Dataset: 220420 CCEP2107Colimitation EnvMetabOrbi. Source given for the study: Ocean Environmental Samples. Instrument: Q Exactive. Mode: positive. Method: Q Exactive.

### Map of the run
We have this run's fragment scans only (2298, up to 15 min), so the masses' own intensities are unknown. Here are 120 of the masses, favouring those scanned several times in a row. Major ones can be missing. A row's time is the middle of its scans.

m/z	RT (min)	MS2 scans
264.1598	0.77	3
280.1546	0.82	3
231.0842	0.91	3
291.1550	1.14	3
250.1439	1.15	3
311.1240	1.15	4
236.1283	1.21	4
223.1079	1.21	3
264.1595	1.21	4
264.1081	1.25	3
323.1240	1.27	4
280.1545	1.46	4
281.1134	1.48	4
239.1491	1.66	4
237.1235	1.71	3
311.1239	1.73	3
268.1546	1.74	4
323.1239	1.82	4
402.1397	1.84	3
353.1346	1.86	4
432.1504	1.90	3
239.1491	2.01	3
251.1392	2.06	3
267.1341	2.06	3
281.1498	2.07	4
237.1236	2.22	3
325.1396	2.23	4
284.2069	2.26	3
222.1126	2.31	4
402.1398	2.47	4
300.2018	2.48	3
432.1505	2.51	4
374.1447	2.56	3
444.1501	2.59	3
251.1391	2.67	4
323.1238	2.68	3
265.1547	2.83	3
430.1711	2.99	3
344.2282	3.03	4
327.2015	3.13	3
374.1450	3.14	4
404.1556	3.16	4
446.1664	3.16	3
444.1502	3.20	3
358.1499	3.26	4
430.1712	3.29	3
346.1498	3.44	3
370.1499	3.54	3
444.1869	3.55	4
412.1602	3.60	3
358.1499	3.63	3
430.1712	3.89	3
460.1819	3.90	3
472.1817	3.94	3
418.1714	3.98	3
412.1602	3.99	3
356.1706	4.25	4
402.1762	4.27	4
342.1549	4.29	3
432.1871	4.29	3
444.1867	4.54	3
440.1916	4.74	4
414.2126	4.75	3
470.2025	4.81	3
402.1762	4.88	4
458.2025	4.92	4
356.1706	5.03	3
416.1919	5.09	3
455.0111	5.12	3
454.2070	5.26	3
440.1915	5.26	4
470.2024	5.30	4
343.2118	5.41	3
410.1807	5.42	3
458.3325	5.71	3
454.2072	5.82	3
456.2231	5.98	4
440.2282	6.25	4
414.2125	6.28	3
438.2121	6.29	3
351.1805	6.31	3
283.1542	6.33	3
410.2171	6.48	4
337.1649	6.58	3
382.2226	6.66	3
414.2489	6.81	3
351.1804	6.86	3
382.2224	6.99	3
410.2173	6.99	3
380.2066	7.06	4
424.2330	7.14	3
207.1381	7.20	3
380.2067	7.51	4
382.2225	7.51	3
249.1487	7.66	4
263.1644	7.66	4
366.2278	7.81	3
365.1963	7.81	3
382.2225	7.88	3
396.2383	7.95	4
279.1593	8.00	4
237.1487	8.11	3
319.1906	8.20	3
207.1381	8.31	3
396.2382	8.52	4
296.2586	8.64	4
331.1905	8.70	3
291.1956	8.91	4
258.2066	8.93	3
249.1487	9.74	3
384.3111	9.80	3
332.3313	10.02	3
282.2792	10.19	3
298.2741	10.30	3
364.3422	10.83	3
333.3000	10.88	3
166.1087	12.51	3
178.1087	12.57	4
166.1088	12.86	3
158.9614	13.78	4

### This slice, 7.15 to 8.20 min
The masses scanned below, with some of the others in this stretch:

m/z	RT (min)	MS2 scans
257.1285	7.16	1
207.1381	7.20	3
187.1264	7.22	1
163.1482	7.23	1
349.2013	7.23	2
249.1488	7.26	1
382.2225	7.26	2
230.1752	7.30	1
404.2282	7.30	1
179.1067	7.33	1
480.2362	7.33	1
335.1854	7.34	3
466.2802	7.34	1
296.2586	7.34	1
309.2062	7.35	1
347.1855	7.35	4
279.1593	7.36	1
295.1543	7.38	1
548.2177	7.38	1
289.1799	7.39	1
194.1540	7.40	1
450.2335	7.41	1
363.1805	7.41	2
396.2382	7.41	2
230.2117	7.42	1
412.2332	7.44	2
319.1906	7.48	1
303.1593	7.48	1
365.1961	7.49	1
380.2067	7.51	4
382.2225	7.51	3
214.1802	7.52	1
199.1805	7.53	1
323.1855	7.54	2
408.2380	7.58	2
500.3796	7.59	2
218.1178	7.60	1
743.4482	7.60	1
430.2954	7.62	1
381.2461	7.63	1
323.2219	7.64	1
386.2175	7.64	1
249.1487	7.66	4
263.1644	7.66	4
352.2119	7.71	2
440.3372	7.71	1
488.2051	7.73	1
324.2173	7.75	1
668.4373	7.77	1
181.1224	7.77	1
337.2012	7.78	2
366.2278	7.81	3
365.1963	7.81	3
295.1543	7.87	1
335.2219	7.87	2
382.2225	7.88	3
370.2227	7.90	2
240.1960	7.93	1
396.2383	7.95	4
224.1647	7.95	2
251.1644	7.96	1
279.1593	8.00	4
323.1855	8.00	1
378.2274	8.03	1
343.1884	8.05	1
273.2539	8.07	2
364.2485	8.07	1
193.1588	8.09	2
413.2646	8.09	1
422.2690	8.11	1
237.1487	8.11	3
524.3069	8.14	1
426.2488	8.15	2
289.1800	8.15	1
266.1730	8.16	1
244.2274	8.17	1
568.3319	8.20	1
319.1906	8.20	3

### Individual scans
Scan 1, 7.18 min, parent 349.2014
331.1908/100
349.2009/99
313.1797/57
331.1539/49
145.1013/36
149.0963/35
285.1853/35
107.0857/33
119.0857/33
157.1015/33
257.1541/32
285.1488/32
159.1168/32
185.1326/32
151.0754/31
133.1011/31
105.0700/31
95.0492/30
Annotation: Ion formula C20H29O5+; adduct and structure open.
Peaks: 95.0492 = C6H7O+ | 105.0700 = C8H9+ | 107.0857 = C8H11+ | 119.0857 = C9H11+ | 149.0963 = C10H13O+ | 151.0754 = C9H11O2+ | 157.1015 = C12H13+ | 159.1168 = C12H15+ | 185.1326 = C14H17+ | 257.1541 = C17H21O2+ (C3H8O3 lost) | 285.1488 = C18H21O3+ | 285.1853 = C19H25O2+ (CH2O2 + H2O lost) | 313.1797 = C20H25O3+ (2 H2O lost) | 331.1908 = C20H27O4+ (H2O lost) | 349.2009 = precursor

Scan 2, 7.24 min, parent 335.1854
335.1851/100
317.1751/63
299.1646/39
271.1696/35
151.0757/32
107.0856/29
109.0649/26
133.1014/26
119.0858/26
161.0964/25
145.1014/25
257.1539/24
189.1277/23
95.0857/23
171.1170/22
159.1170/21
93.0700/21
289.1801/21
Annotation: Ion formula C19H27O5+; adduct and structure open.
Peaks: 93.0700 = C7H9+ | 95.0857 = C7H11+ | 107.0856 = C8H11+ | 109.0649 = C7H9O+ | 119.0858 = C9H11+ | 151.0757 = C9H11O2+ | 159.1170 = C12H15+ | 161.0964 = C11H13O+ | 171.1170 = C13H15+ | 189.1277 = C13H17O+ | 257.1539 = C17H21O2+ (C2H6O3 lost) | 271.1696 = C18H23O2+ (CH2O2 + H2O lost) | 289.1801 = C18H25O3+ (CH2O2 lost) | 299.1646 = C19H23O3+ (2 H2O lost) | 317.1751 = C19H25O4+ (H2O lost) | 335.1851 = precursor

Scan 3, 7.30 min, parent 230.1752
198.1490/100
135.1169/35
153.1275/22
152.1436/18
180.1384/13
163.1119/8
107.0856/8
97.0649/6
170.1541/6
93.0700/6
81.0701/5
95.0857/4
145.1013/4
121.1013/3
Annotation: C12H24NO3+; most likely C12H23NO3 as [M+H]+. No structure assigned.
Peaks: 81.0701 = C6H9+ | 93.0700 = C7H9+ | 97.0649 = C6H9O+ | 107.0856 = C8H11+ | 135.1169 = C10H15+ | 152.1436 = C10H18N+ (C2H6O3 lost) | 153.1275 = C10H17O+ (C2H7NO2 lost) | 163.1119 = C11H15O+ | 170.1541 = C10H20NO+ (C2H4O2 lost) | 180.1384 = C11H18NO+ | 198.1490 = C11H20NO2+ (CH4O lost)

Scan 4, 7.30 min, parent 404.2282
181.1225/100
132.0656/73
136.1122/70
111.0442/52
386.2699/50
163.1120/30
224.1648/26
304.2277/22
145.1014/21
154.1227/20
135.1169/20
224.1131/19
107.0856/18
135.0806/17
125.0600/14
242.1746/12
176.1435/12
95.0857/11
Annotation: Ranked ion formulas (unconfirmed): C19H34NO8+ 0.69. If C19H34NO8+: peaks explained: 242.1746 C13H24NO3+, 224.1648 C13H22NO2+, 224.1131 C8H18NO6+, 181.1225 C11H17O2+, 176.1435 C12H18N+, 163.1120 C11H15O+, 154.1227 C9H16NO+, 135.1169 C10H15+, 125.0600 C7H9O2+, 111.0442 C6H7O2+, 107.0856 C8H11+, 95.0857 C7H11+. Mass differences fit C6H10O5 to 242.1746, C6H12O6 to 224.1648.

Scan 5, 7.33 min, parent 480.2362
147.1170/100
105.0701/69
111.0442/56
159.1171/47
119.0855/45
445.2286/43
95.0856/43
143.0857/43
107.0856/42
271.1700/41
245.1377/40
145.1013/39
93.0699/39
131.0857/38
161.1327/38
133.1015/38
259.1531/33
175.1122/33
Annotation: Fragments with one fitting formula: 161.1327 C12H17+, 159.1171 C12H15+, 147.1170 C11H15+, 143.0857 C11H11+, 131.0857 C10H11+, 119.0855 C9H11+, 111.0442 C6H7O2+, 107.0856 C8H11+, 105.0701 C8H9+, 95.0856 C7H11+, 93.0699 C7H9+.

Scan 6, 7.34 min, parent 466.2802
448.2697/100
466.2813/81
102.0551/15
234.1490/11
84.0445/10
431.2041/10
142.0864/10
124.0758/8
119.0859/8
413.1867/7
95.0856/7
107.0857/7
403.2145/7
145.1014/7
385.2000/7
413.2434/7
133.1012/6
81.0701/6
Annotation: Ion formula C25H40NO7+; adduct and structure open.
Peaks: 81.0701 = C6H9+ | 84.0445 = C4H6NO+ | 95.0856 = C7H11+ | 102.0551 = C4H8NO2+ | 107.0857 = C8H11+ | 119.0859 = C9H11+ | 124.0758 = C7H10NO+ | 142.0864 = C7H12NO2+ | 234.1490 = C14H20NO2+ | 448.2697 = C25H38NO6+ (H2O lost) | 466.2813 = precursor

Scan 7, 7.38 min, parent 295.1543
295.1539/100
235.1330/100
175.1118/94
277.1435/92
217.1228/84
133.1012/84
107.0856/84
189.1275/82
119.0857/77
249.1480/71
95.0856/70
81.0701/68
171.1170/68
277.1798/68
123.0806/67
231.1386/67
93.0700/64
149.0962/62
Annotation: C16H23O5+; most likely C16H22O5 as [M+H]+. No structure assigned.
Peaks: 81.0701 = C6H9+ | 93.0700 = C7H9+ | 95.0856 = C7H11+ | 107.0856 = C8H11+ | 119.0857 = C9H11+ | 123.0806 = C8H11O+ | 149.0962 = C10H13O+ | 171.1170 = C13H15+ | 175.1118 = C12H15O+ | 189.1275 = C13H17O+ | 217.1228 = C14H17O2+ (C2H6O3 lost) | 231.1386 = C15H19O2+ (CH2O2 + H2O lost) | 235.1330 = C14H19O3+ (C2H4O2 lost) | 249.1480 = C15H21O3+ (CH2O2 lost) | 277.1435 = C16H21O4+ (H2O lost) | 295.1539 = precursor

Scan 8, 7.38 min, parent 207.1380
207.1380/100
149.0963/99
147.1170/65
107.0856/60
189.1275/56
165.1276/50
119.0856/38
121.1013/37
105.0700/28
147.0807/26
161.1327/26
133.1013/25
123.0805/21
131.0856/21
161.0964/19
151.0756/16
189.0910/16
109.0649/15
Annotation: Ion formula C13H19O2+; adduct and structure open.
Peaks: 105.0700 = C8H9+ | 107.0856 = C8H11+ | 109.0649 = C7H9O+ (C6H10O lost) | 119.0856 = C9H11+ (C4H8O2 lost) | 123.0805 = C8H11O+ (C5H8O lost) | 131.0856 = C10H11+ (C3H8O2 lost) | 147.0807 = C10H11O+ (C3H8O lost) | 147.1170 = C11H15+ (C2H4O2 lost) | 149.0963 = C10H13O+ (C3H6O lost) | 151.0756 = C9H11O2+ (C4H8 lost) | 161.0964 = C11H13O+ (C2H6O lost) | 161.1327 = C12H17+ (CH2O2 lost) | 165.1276 = C11H17O+ (C2H2O lost) | 189.1275 = C13H17O+ (H2O lost) | 207.1380 = precursor

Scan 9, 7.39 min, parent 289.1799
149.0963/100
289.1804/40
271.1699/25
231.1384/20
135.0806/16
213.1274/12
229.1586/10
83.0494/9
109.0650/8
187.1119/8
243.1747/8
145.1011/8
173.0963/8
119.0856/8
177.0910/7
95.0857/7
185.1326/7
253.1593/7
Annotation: Ion formula C18H25O3+; adduct and structure open.
Peaks: 83.0494 = C5H7O+ | 95.0857 = C7H11+ | 109.0650 = C7H9O+ | 119.0856 = C9H11+ | 149.0963 = C10H13O+ | 173.0963 = C12H13O+ | 177.0910 = C11H13O2+ | 185.1326 = C14H17+ | 187.1119 = C13H15O+ | 213.1274 = C15H17O+ (C3H8O2 lost) | 229.1586 = C16H21O+ (C2H4O2 lost) | 231.1384 = C15H19O2+ (C3H6O lost) | 243.1747 = C17H23O+ (CH2O2 lost) | 253.1593 = C18H21O+ (2 H2O lost) | 271.1699 = C18H23O2+ (H2O lost) | 289.1804 = precursor

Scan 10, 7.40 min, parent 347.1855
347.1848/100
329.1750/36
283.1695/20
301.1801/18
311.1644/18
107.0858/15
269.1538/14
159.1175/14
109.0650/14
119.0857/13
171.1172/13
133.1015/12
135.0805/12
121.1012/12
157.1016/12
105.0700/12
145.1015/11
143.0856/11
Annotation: Ion formula C20H27O5+; adduct and structure open.
Peaks: 105.0700 = C8H9+ | 107.0858 = C8H11+ | 109.0650 = C7H9O+ | 119.0857 = C9H11+ | 143.0856 = C11H11+ | 157.1016 = C12H13+ | 159.1175 = C12H15+ | 171.1172 = C13H15+ | 269.1538 = C18H21O2+ (C2H6O3 lost) | 283.1695 = C19H23O2+ (CH2O2 + H2O lost) | 301.1801 = C19H25O3+ (CH2O2 lost) | 311.1644 = C20H23O3+ (2 H2O lost) | 329.1750 = C20H25O4+ (H2O lost) | 347.1848 = precursor

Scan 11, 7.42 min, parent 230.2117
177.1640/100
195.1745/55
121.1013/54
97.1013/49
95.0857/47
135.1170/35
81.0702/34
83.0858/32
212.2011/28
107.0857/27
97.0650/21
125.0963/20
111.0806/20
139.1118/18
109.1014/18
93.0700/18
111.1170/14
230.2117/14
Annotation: Ion formula C13H28NO2+; adduct and structure open.
Peaks: 81.0702 = C6H9+ | 83.0858 = C6H11+ | 93.0700 = C7H9+ | 95.0857 = C7H11+ | 97.0650 = C6H9O+ | 97.1013 = C7H13+ | 107.0857 = C8H11+ | 109.1014 = C8H13+ | 111.0806 = C7H11O+ | 111.1170 = C8H15+ | 125.0963 = C8H13O+ | 135.1170 = C10H15+ | 177.1640 = C13H21+ (2 H2O + NH3 lost) | 195.1745 = C13H23O+ (H2O + NH3 lost) | 212.2011 = C13H26NO+ (H2O lost) | 230.2117 = precursor

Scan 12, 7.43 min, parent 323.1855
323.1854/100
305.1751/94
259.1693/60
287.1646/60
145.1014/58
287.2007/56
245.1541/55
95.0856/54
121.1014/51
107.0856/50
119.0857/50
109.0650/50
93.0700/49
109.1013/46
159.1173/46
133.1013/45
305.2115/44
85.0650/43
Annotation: C18H27O5+; most likely C18H26O5 as [M+H]+. No structure assigned.
Peaks: 85.0650 = C5H9O+ | 93.0700 = C7H9+ | 95.0856 = C7H11+ | 107.0856 = C8H11+ | 109.0650 = C7H9O+ | 109.1013 = C8H13+ | 119.0857 = C9H11+ | 159.1173 = C12H15+ | 245.1541 = C16H21O2+ (C2H6O3 lost) | 259.1693 = C17H23O2+ (CH2O2 + H2O lost) | 287.1646 = C18H23O3+ (2 H2O lost) | 305.1751 = C18H25O4+ (H2O lost) | 323.1854 = precursor

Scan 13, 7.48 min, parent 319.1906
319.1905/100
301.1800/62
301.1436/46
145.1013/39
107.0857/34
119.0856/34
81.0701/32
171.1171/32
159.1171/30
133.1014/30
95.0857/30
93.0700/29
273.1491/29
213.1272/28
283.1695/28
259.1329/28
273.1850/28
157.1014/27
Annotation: Ion formula C19H27O4+; adduct and structure open.
Peaks: 81.0701 = C6H9+ | 93.0700 = C7H9+ | 95.0857 = C7H11+ | 107.0857 = C8H11+ | 119.0856 = C9H11+ | 157.1014 = C12H13+ | 159.1171 = C12H15+ | 171.1171 = C13H15+ | 213.1272 = C15H17O+ | 259.1329 = C16H19O3+ (C3H8O lost) | 273.1491 = C17H21O3+ (C2H6O lost) | 273.1850 = C18H25O2+ (CH2O2 lost) | 283.1695 = C19H23O2+ (2 H2O lost) | 301.1800 = C19H25O3+ (H2O lost) | 319.1905 = precursor

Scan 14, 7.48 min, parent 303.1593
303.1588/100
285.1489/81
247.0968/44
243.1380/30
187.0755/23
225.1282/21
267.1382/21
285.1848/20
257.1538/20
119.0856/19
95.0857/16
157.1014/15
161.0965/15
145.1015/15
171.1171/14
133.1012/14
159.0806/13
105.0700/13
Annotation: Ion formula C18H23O4+; adduct and structure open.
Peaks: 95.0857 = C7H11+ | 105.0700 = C8H9+ | 119.0856 = C9H11+ | 157.1014 = C12H13+ | 159.0806 = C11H11O+ | 161.0965 = C11H13O+ | 171.1171 = C13H15+ | 187.0755 = C12H11O2+ | 225.1282 = C16H17O+ (C2H6O3 lost) | 243.1380 = C16H19O2+ (C2H4O2 lost) | 247.0968 = C14H15O4+ (C4H8 lost) | 257.1538 = C17H21O2+ (CH2O2 lost) | 267.1382 = C18H19O2+ (2 H2O lost) | 285.1489 = C18H21O3+ (H2O lost) | 303.1588 = precursor

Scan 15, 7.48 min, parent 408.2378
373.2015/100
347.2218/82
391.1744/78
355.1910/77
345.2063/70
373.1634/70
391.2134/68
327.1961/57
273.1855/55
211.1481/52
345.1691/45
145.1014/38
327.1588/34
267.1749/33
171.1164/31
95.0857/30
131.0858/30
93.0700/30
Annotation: C22H34NO6+; most likely C22H30O6 as [M+NH4]+. No structure assigned.
Peaks: 93.0700 = C7H9+ | 95.0857 = C7H11+ | 131.0858 = C10H11+ | 171.1164 = C13H15+ | 211.1481 = C16H19+ | 267.1749 = C19H23O+ | 273.1855 = C18H25O2+ | 327.1588 = C20H23O4+ | 327.1961 = C21H27O3+ | 345.1691 = C20H25O5+ | 345.2063 = C21H29O4+ (CH5NO2 lost) | 347.2218 = C21H31O4+ (CH3NO2 lost) | 355.1910 = C22H27O4+ (2 H2O + NH3 lost) | 373.2015 = C22H29O5+ (H2O + NH3 lost)

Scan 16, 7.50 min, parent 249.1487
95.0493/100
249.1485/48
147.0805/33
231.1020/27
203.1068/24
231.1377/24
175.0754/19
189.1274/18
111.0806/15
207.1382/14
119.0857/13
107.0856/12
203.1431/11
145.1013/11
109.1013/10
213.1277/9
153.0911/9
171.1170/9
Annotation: Ion formula C15H21O3+; adduct and structure open.
Peaks: 95.0493 = C6H7O+ | 107.0856 = C8H11+ | 109.1013 = C8H13+ | 111.0806 = C7H11O+ | 119.0857 = C9H11+ | 147.0805 = C10H11O+ | 153.0911 = C9H13O2+ (C6H8O lost) | 171.1170 = C13H15+ (C2H6O3 lost) | 175.0754 = C11H11O2+ (C4H10O lost) | 189.1274 = C13H17O+ (C2H4O2 lost) | 203.1068 = C13H15O2+ (C2H6O lost) | 203.1431 = C14H19O+ (CH2O2 lost) | 207.1382 = C13H19O2+ (C2H2O lost) | 213.1277 = C15H17O+ (2 H2O lost) | 231.1377 = C15H19O2+ (H2O lost) | 249.1485 = precursor

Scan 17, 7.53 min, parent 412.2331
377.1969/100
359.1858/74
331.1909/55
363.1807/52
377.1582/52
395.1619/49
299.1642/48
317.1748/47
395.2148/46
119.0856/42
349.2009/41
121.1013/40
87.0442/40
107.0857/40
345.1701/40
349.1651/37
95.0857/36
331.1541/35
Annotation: C21H34NO7+; most likely C21H30O7 as [M+NH4]+. No structure assigned.
Peaks: 87.0442 = C4H7O2+ | 95.0857 = C7H11+ | 107.0857 = C8H11+ | 119.0856 = C9H11+ | 299.1642 = C19H23O3+ | 317.1748 = C19H25O4+ | 331.1541 = C19H23O5+ | 331.1909 = C20H27O4+ | 345.1701 = C20H25O5+ | 349.1651 = C19H25O6+ | 349.2009 = C20H29O5+ (CH5NO2 lost) | 359.1858 = C21H27O5+ (2 H2O + NH3 lost) | 363.1807 = C20H27O6+ | 377.1969 = C21H29O6+ (H2O + NH3 lost)

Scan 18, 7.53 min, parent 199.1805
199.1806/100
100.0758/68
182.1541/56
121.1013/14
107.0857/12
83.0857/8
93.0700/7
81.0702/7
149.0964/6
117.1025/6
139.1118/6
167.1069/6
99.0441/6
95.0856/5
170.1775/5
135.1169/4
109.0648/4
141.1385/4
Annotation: C11H23N2O+; most likely C11H22N2O as [M+H]+. No structure assigned.
Peaks: 81.0702 = C6H9+ | 83.0857 = C6H11+ | 93.0700 = C7H9+ | 95.0856 = C7H11+ | 100.0758 = C5H10NO+ (C6H13N lost) | 107.0857 = C8H11+ | 109.0648 = C7H9O+ | 117.1025 = C5H13N2O+ (C6H10 lost) | 135.1169 = C10H15+ | 139.1118 = C9H15O+ (C2H8N2 lost) | 141.1385 = C8H17N2+ (C3H6O lost) | 182.1541 = C11H20NO+ (NH3 lost) | 199.1806 = precursor

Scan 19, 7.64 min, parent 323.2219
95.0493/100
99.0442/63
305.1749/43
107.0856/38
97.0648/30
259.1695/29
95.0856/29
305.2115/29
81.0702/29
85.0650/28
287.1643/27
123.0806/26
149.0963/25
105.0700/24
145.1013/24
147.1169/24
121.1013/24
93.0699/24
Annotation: C19H31O4+; most likely C19H30O4 as [M+H]+. No structure assigned.
Peaks: 81.0702 = C6H9+ | 85.0650 = C5H9O+ | 93.0699 = C7H9+ | 95.0493 = C6H7O+ | 95.0856 = C7H11+ | 97.0648 = C6H9O+ | 99.0442 = C5H7O2+ | 105.0700 = C8H9+ | 107.0856 = C8H11+ | 123.0806 = C8H11O+ | 147.1169 = C11H15+ | 149.0963 = C10H13O+ | 259.1695 = C17H23O2+ | 305.2115 = C19H29O3+ (H2O lost)

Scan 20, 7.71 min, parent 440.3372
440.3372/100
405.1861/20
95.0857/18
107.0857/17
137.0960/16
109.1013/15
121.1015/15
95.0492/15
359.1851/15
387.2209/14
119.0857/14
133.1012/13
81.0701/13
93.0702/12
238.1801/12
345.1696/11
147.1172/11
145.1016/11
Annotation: Best ion formula, uncertain: C25H46NO5+.
Peaks: 81.0701 = C6H9+ | 93.0702 = C7H9+ | 95.0492 = C6H7O+ | 95.0857 = C7H11+ | 107.0857 = C8H11+ | 109.1013 = C8H13+ | 119.0857 = C9H11+ | 137.0960 = C9H13O+ | 147.1172 = C11H15+ | 238.1801 = C14H24NO2+ | 440.3372 = precursor

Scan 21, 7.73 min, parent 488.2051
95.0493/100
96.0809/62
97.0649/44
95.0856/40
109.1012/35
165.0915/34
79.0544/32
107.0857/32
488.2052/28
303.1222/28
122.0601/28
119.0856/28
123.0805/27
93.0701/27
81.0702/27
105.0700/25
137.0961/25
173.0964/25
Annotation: Ranked ion formulas (unconfirmed): C22H35NO9P+ 0.18. Fragments with one fitting formula: 165.0915 C10H13O2+, 137.0961 C9H13O+, 123.0805 C8H11O+, 122.0601 C7H8NO+, 119.0856 C9H11+, 109.1012 C8H13+, 107.0857 C8H11+, 105.0700 C8H9+, 97.0649 C6H9O+, 96.0809 C6H10N+, 95.0856 C7H11+, 95.0493 C6H7O+, 93.0701 C7H9+, 81.0702 C6H9+, 79.0544 C6H7+.

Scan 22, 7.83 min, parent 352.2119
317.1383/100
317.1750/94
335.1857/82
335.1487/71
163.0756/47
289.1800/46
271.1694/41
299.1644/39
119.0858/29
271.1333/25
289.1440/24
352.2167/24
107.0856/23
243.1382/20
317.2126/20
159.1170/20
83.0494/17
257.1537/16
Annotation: C19H30NO5+; most likely C19H26O5 as [M+NH4]+. No structure assigned.
Peaks: 83.0494 = C5H7O+ | 107.0856 = C8H11+ | 119.0858 = C9H11+ | 159.1170 = C12H15+ | 163.0756 = C10H11O2+ | 243.1382 = C16H19O2+ | 257.1537 = C17H21O2+ | 271.1333 = C17H19O3+ | 271.1694 = C18H23O2+ | 289.1440 = C17H21O4+ | 289.1800 = C18H25O3+ (CH5NO2 lost) | 299.1644 = C19H23O3+ (2 H2O + NH3 lost) | 317.1750 = C19H25O4+ (H2O + NH3 lost) | 335.1857 = C19H27O5+ (NH3 lost)

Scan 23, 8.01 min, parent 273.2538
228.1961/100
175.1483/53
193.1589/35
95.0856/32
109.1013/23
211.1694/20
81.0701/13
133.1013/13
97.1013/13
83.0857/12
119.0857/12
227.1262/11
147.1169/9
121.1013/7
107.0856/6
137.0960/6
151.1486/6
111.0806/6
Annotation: Ranked ion formulas (unconfirmed): C15H33N2O2+ 0.17. Mass differences fit C2H7N to 228.1961. Fragments with one fitting formula: 151.1486 C11H19+, 109.1013 C8H13+, 97.1013 C7H13+, 95.0856 C7H11+, 83.0857 C6H11+, 81.0701 C6H9+.

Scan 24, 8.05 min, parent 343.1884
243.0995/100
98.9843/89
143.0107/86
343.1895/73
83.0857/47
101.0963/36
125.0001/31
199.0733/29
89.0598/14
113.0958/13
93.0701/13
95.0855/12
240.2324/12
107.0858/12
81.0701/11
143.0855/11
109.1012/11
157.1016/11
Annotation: [M+H]+ of C14H31O7P; best candidate, uncertain: bis(2-butoxyethyl) 2-hydroxyethyl phosphate, CCCCOCCOP(=O)(OCCO)OCCOCCCC.
Candidates for C14H31O7P [M+H]+, with the chance of each: 57% bis(2-butoxyethyl) 2-hydroxyethyl phosphate, CCCCOCCOP(=O)(OCCO)OCCOCCCC | 5% CCCCOCCOCCOP(=O)(O)OCCOCCCC (in silico) | 38% something else
Peaks: 81.0701 = C6H9+ | 83.0857 = C6H11+ | 89.0598 = C4H9O2+ | 93.0701 = C7H9+ | 95.0855 = C7H11+ | 98.9843 = H4O4P+ | 101.0963 = C6H13O+ | 107.0858 = C8H11+ | 109.1012 = C8H13+ | 113.0958 = C7H13O+ | 125.0001 = C2H6O4P+ | 143.0107 = C2H8O5P+ | 143.0855 = C11H11+ | 157.1016 = C12H13+ | 199.0733 = C6H16O5P+ | 243.0995 = C8H20O6P+ | 343.1895 = precursor

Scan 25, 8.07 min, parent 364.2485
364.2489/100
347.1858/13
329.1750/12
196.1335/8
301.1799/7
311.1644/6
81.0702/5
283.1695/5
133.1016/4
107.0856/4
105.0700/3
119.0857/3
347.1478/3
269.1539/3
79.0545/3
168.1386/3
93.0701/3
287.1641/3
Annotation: Fragments with one fitting formula: 168.1386 C10H18NO+, 119.0857 C9H11+, 107.0856 C8H11+, 105.0700 C8H9+, 93.0701 C7H9+, 81.0702 C6H9+, 79.0545 C6H7+.

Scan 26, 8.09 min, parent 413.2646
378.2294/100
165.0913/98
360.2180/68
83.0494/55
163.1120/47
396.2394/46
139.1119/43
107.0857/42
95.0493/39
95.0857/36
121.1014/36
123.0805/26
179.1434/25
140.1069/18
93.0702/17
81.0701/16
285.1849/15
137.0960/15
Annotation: C21H37N2O6+; most likely C21H33NO6 as [M+NH4]+. No structure assigned.
Peaks: 81.0701 = C6H9+ | 83.0494 = C5H7O+ | 93.0702 = C7H9+ | 95.0493 = C6H7O+ | 95.0857 = C7H11+ | 107.0857 = C8H11+ | 123.0805 = C8H11O+ | 137.0960 = C9H13O+ | 139.1119 = C9H15O+ | 140.1069 = C8H14NO+ | 163.1120 = C11H15O+ | 165.0913 = C10H13O2+ | 179.1434 = C12H19O+ | 285.1849 = C19H25O2+ | 360.2180 = C21H30NO4+ (2 H2O + NH3 lost) | 396.2394 = C21H34NO6+ (NH3 lost)

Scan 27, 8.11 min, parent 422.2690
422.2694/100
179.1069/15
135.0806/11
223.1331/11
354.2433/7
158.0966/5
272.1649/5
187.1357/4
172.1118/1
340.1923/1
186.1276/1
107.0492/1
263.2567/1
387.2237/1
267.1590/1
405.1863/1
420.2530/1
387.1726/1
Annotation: Best ion formula, uncertain: C27H36NO3+.
Peaks: 107.0492 = C7H7O+ | 158.0966 = C11H12N+ | 172.1118 = C12H14N+ | 179.1069 = C11H15O2+ | 186.1276 = C13H16N+ | 187.1357 = C13H17N+• | 223.1331 = C13H19O3+ | 272.1649 = C17H22NO2+ | 354.2433 = C23H32NO2+ (C4H4O lost) | 422.2694 = precursor

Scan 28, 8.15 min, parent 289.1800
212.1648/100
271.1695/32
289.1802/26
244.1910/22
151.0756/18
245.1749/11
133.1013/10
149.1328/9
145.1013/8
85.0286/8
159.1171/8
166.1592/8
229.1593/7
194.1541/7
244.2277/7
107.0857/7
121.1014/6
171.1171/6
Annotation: Ion formula C18H25O3+; adduct and structure open. Some main peaks are unassigned, so the spectrum may be mixed.

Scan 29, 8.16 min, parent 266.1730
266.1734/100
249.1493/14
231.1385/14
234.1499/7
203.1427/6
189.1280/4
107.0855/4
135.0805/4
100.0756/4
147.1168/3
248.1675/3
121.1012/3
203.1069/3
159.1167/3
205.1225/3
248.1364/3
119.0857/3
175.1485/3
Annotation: Ion formula C13H25NNaO3+; adduct and structure open. Another ion of the same compound would help confirm this.

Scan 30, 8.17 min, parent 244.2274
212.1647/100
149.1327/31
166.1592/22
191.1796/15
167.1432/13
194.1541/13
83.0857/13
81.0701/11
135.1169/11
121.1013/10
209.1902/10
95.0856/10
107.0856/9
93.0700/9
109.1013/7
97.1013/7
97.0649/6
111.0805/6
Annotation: Ion formula C14H30NO2+; adduct and structure open. Some main peaks are unassigned, so the spectrum may be mixed.

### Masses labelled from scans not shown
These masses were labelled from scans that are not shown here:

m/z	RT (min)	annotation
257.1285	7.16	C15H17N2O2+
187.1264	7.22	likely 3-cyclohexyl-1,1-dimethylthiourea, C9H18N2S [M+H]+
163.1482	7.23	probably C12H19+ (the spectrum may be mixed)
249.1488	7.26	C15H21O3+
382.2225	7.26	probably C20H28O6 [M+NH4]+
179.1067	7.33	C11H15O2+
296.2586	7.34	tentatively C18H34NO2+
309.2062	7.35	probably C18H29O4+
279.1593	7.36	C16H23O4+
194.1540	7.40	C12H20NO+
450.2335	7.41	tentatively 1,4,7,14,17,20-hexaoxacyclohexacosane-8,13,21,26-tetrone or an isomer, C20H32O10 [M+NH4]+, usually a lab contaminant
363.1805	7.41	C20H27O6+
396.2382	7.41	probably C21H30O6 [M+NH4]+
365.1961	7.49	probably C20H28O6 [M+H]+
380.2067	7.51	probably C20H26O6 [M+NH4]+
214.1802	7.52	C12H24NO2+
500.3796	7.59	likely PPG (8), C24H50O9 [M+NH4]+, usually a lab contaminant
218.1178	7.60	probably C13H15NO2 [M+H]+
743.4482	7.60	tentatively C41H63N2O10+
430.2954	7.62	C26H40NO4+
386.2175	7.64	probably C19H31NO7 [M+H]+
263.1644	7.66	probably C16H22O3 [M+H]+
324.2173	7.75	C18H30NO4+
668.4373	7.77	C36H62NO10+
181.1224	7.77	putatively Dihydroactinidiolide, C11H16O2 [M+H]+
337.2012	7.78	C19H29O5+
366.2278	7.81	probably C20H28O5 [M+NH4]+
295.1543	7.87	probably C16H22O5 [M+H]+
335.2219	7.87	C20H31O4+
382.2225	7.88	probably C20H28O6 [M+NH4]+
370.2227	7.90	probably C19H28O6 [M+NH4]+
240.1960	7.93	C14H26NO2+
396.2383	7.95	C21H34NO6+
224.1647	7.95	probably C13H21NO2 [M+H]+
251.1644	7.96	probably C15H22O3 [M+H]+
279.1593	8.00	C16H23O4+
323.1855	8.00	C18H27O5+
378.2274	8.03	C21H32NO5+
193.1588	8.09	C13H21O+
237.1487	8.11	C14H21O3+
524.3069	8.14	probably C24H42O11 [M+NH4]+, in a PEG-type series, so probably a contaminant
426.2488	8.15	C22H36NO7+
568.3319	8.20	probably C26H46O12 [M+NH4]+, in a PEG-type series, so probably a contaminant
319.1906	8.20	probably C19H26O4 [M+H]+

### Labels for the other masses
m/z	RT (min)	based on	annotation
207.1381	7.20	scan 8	C13H19O2+
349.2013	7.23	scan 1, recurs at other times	C20H29O5+ (perhaps background, or a peak's tail)
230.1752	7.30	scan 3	probably C12H23NO3 [M+H]+
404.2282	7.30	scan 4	unknown
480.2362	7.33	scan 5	unknown
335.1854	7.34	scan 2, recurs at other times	C19H27O5+ (perhaps background, or a peak's tail)
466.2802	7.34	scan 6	C25H40NO7+
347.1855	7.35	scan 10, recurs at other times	C20H27O5+ (perhaps background, or a peak's tail)
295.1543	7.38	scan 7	probably C16H22O5 [M+H]+
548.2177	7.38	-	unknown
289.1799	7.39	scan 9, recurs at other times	C18H25O3+ (perhaps background, or a peak's tail)
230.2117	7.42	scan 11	C13H28NO2+
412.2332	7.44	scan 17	probably C21H30O7 [M+NH4]+
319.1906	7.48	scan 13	C19H27O4+
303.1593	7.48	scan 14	C18H23O4+
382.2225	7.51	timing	probably [M+NH4]+ of the molecule that gives 365.1961 (C20H28O6)
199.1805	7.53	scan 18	probably C11H22N2O [M+H]+
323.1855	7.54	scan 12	probably C18H26O5 [M+H]+
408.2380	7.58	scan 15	probably C22H30O6 [M+NH4]+
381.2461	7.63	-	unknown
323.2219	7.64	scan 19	probably C19H30O4 [M+H]+
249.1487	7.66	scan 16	C15H21O3+
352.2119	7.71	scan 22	probably C19H26O5 [M+NH4]+
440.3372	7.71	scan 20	tentatively C25H46NO5+
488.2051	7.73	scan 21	unknown
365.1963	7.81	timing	probably [M+H]+ of the molecule that gives 382.2225 (C20H28O6)
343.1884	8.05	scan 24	tentatively bis(2-butoxyethyl) 2-hydroxyethyl phosphate, C14H31O7P [M+H]+, usually a lab contaminant
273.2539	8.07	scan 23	unknown
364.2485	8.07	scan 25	unknown
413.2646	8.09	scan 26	probably C21H33NO6 [M+NH4]+
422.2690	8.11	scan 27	tentatively C27H36NO3+
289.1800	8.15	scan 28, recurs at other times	probably C18H25O3+ (the spectrum may be mixed) (perhaps background, or a peak's tail)
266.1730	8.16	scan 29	probably C13H25NNaO3+
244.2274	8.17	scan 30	probably C14H30NO2+ (the spectrum may be mixed)

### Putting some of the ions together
- At 7.49 min, 2 masses probably come from one molecule, C20H28O6: 365.1961 [M+H]+ and 382.2225 [M+NH4]+.
- At 7.88 min, 2 masses probably come from one molecule, C20H28O6: 382.2225 [M+NH4]+ and 365.1963 [M+H]+.